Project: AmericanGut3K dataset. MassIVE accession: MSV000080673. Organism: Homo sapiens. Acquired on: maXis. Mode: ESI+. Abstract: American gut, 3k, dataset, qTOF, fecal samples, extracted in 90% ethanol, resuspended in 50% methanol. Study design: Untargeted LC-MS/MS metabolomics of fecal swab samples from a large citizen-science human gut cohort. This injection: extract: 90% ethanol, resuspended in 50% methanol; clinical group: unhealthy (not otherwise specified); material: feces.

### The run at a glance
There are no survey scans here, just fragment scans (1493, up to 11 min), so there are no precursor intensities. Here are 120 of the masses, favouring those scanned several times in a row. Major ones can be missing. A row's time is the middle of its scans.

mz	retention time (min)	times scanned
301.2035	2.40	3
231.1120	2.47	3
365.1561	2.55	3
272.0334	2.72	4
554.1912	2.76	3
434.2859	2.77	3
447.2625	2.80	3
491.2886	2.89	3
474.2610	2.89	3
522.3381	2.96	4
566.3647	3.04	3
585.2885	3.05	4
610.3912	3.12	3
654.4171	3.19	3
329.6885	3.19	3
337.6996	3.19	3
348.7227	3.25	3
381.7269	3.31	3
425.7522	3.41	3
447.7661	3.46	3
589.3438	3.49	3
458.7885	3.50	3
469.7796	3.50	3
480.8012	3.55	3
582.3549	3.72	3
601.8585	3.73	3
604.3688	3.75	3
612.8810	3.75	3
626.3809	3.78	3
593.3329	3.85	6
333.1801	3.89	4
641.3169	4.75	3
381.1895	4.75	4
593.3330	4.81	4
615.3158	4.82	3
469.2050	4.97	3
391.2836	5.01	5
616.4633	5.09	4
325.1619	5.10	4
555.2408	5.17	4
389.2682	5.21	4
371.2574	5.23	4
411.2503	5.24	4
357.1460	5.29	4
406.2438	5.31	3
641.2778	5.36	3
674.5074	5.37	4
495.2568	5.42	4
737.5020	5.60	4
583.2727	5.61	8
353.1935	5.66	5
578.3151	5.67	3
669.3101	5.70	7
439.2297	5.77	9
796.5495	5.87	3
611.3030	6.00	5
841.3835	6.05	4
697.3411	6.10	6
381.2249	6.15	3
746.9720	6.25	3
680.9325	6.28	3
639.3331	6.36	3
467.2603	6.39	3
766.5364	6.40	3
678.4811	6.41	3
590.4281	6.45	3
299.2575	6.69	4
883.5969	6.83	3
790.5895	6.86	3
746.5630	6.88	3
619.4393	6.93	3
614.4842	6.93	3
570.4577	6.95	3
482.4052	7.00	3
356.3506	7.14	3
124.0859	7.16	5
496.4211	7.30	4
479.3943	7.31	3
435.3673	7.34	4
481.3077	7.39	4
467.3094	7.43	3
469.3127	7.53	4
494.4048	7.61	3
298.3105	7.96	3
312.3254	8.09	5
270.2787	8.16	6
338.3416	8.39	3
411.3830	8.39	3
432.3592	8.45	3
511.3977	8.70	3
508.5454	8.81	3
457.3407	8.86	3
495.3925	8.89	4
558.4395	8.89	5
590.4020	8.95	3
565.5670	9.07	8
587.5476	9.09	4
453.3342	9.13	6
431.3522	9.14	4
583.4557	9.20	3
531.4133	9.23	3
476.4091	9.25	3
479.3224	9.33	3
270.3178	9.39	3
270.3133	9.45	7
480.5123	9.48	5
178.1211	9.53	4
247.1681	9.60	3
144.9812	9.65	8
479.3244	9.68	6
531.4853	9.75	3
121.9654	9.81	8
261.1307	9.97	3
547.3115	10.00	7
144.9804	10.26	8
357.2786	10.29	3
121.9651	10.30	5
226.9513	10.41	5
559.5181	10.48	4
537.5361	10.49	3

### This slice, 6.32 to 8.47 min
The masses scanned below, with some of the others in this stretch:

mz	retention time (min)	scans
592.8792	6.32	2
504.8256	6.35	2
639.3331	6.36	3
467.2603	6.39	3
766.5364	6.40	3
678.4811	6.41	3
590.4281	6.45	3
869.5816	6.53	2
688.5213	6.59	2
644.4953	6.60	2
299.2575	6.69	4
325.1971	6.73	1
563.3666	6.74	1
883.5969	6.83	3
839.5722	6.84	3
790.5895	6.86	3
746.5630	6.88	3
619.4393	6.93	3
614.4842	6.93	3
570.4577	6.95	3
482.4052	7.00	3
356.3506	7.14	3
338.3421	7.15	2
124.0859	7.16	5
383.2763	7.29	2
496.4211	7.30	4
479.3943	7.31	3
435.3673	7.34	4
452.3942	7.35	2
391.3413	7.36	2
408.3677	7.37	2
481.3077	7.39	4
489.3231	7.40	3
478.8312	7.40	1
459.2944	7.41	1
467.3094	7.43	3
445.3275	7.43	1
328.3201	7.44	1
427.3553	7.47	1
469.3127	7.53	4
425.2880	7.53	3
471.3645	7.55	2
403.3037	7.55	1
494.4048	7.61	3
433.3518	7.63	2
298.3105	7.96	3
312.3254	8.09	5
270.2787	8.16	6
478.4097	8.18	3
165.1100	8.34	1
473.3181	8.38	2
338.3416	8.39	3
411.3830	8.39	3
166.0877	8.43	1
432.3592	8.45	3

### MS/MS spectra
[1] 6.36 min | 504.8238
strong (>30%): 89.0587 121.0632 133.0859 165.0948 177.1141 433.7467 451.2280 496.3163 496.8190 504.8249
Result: Low-mass fragments fit 133.0859 C6H13O3+, 89.0587 C4H9O2+. Possible markers: 133.0859 (polyethylene glycol unit), 89.0587 (polyethylene glycol unit).

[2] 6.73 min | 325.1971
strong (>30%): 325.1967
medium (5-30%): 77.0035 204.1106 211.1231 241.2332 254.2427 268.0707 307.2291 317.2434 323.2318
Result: Ion formula probably C16H30NaO5+. Another ion of the same compound would help confirm this.

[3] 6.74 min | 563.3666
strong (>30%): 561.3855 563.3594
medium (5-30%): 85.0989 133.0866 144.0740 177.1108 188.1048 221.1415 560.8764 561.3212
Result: Low-mass fragments fit 133.0866 C6H13O3+. Possible markers: 133.0866 (polyethylene glycol unit).

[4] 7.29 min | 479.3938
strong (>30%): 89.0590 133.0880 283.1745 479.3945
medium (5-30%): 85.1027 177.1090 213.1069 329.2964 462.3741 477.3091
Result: C26H55O7+; most likely C26H54O7 as [M+H]+. No structure assigned.

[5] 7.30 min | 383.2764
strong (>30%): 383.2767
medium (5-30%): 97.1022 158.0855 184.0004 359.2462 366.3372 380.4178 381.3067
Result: Ion formula probably C22H39O5+. A better scan would help confirm this.

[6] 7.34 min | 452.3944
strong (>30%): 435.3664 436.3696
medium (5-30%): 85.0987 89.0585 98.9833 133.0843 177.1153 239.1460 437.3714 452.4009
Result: C24H54NO6+; most likely C24H50O6 as [M+NH4]+. No structure assigned. A better scan would help confirm this. Estimated probability 0.92.
Ranked candidates for C24H50O6 [M+NH4]+:
CCCCCCCCCCCCCCOCCOCCOCCOCCOCCO 47%
other 53%
Annotated peaks:
435.3664 C24H51O6+ loss of NH3

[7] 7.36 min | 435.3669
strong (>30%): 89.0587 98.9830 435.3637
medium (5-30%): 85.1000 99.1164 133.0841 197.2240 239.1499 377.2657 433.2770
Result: Elutes with scan 6, and together they fit one molecule, C24H50O6, as [M+NH4]+ there and [M+H]+ here. Without that clue: Low-mass fragments fit 99.1164 C7H15+, 89.0587 C4H9O2+, 85.1000 C6H13+. Possible markers: 89.0587 (polyethylene glycol unit).

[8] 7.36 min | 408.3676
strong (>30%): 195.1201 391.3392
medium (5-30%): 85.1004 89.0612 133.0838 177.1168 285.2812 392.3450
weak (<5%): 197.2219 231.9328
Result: Ion formula probably C22H50NO5+. A better scan would help confirm this. Estimated probability 0.73.
Ranked candidates for C22H46O5 [M+NH4]+:
2-[2-[2-(2-tetradecoxyethoxy)ethoxy]ethoxy]ethanol, CCCCCCCCCCCCCCOCCOCCOCCOCCO 24%
other 76%
Annotated peaks:
391.3392 C22H47O5+ loss of NH3
85.1004 C6H13+

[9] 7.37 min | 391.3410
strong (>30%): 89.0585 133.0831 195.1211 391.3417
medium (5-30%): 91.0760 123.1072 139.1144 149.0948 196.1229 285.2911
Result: C22H47O5+; most likely C22H46O5 as [M+H]+. No structure assigned. A better scan would help confirm this. Estimated probability 0.74.
Ranked candidates for C22H46O5 [M+H]+:
2-[2-[2-(2-tetradecoxyethoxy)ethoxy]ethoxy]ethanol, CCCCCCCCCCCCCCOCCOCCOCCOCCO 33%
2-[2-[2-(2-tetradecan-6-yloxyethoxy)ethoxy]ethoxy]ethanol, CCCCCCCCC(CCCCC)OCCOCCOCCOCCO 4%
other 63%
Annotated peaks:
391.3417 C22H47O5+ precursor
195.1211 C8H19O5+
149.0948 C10H13O+
91.0760 C4H11O2+

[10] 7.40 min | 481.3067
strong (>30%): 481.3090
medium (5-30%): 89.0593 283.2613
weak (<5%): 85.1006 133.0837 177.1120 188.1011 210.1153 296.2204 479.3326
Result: Ion formula probably C29H46KO3+. Another ion of the same compound would help confirm this. Estimated probability 0.58.
Annotated peaks:
481.3090 C29H46KO3+ precursor
283.2613 C18H35O2+
85.1006 C6H13+

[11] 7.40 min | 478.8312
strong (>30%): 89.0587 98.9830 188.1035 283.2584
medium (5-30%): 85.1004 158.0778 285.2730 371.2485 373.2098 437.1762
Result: Low-mass fragments fit 89.0587 C4H9O2+, 85.1004 C6H13+. Possible markers: 89.0587 (polyethylene glycol unit).

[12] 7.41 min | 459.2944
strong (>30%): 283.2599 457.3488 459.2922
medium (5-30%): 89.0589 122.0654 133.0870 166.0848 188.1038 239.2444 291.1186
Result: Ion formula probably C24H43O8+. A better scan would help confirm this.

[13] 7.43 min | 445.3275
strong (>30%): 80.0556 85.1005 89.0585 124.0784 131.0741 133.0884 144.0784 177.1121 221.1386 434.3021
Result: Low-mass fragments fit 85.1005 C6H13+.

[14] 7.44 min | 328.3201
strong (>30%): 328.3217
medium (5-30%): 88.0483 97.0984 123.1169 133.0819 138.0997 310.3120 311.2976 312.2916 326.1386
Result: Ion formula C20H42NO2+; adduct and structure open.

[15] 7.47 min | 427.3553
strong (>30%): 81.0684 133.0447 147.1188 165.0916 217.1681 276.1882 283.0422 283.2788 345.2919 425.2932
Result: Ion formula C29H47O2+; adduct and structure open. A better scan would help confirm this.

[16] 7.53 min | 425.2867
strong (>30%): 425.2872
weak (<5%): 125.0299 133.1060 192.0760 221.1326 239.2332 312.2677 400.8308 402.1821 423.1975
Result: Ion formula probably C22H42NaO6+. A better scan would help confirm this.

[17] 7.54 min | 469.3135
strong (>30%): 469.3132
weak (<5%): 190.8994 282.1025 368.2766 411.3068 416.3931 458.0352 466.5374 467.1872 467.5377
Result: Ion formula probably C26H45O7+. A better scan would help confirm this.

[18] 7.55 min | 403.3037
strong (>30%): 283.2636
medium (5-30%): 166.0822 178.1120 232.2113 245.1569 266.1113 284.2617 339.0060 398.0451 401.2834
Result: Ion formula probably C22H43O6+. A better scan would help confirm this. Estimated probability 0.79.
Ranked candidates:
Span 40, CCCCCCCCCCCCCCCC(=O)OCC(O)C1OCC(O)C1O as [M+H]+ 14%
2-[2-(2-hexadecanoyloxyethoxy)ethoxy]acetic acid, CCCCCCCCCCCCCCCC(=O)OCCOCCOCC(=O)O as [M+H]+ 5%
2,3,4,5,6-pentahydroxyhexyl hexadecanoate, CCCCCCCCCCCCCCCC(=O)OCC(O)C(O)C(O)C(O)CO as [M+H-H2O]+ 3%
other 78%
Annotated peaks:
283.2636 C18H35O2+

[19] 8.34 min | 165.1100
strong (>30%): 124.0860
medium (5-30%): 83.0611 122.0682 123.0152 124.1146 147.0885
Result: Low-mass fragments fit 83.0611 C4H7N2+.

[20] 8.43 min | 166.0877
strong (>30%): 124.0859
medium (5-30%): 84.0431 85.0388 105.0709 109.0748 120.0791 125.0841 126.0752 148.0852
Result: Unassigned.

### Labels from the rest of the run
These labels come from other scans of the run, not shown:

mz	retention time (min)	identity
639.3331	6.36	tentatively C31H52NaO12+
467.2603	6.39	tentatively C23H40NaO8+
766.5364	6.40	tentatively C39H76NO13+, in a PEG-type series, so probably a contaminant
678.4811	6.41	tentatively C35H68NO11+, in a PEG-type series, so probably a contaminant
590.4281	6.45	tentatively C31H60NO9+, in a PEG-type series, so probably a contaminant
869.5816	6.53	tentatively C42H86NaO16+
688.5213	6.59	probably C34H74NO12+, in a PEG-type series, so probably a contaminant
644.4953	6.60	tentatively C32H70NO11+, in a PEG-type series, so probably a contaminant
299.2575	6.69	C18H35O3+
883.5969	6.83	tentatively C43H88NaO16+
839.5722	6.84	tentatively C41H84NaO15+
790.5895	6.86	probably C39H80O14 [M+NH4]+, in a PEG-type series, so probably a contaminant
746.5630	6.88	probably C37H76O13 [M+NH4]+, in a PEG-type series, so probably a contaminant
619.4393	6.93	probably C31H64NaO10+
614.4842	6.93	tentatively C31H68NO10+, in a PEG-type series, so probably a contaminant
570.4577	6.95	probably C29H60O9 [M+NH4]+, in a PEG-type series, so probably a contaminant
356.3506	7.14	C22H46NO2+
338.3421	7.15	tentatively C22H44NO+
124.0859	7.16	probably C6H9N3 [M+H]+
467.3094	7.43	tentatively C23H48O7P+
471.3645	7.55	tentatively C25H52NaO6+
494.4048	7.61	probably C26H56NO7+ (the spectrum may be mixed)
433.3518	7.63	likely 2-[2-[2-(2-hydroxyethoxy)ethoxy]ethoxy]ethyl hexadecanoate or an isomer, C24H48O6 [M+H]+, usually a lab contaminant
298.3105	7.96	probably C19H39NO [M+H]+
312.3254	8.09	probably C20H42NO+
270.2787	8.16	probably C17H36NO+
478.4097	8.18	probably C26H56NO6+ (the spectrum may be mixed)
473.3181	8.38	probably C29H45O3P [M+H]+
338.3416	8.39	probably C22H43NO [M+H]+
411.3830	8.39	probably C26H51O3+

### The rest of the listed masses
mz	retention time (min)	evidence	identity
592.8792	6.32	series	probably a PEG-type polymer or detergent, in a series with steps of C2H4O
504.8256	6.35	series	probably a PEG-type polymer or detergent, in a series with steps of C2H4O
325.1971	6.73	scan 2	tentatively C16H30NaO5+
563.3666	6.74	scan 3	no label
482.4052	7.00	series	probably a PEG-type polymer or detergent, in a series with steps of C2H4O
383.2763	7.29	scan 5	tentatively C22H39O5+
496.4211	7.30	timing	probably [M+NH4]+ of the molecule that gives 479.3943 (C26H54O7)
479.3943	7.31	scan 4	probably C26H54O7 [M+H]+
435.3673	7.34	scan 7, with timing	probably [M+H]+ of the molecule that gives 452.3942 (C24H50O6)
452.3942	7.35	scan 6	probably C24H50O6 [M+NH4]+
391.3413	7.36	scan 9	probably C22H46O5 [M+H]+
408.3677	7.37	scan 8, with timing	probably [M+NH4]+ of the molecule that gives 391.3413 (C22H46O5)
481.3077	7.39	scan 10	tentatively C29H46KO3+
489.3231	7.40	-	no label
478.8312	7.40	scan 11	no label
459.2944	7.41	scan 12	tentatively C24H43O8+
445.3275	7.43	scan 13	no label
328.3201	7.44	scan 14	probably C20H42NO2+
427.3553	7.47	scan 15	probably C29H47O2+
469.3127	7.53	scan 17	tentatively C26H45O7+
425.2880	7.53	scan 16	tentatively C22H42NaO6+
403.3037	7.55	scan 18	tentatively C22H43O6+
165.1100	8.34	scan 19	no label
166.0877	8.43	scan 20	no label
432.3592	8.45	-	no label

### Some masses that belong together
- At 7.31 min, 2 masses probably come from one molecule, C26H54O7: 479.3943 [M+H]+ and 496.4211 [M+NH4]+.
- At 7.35 min, 2 masses probably come from one molecule, C24H50O6: 452.3942 [M+NH4]+ and 435.3673 [M+H]+.
- At 7.36 min, 2 masses probably come from one molecule, C22H46O5: 391.3413 [M+H]+ and 408.3677 [M+NH4]+.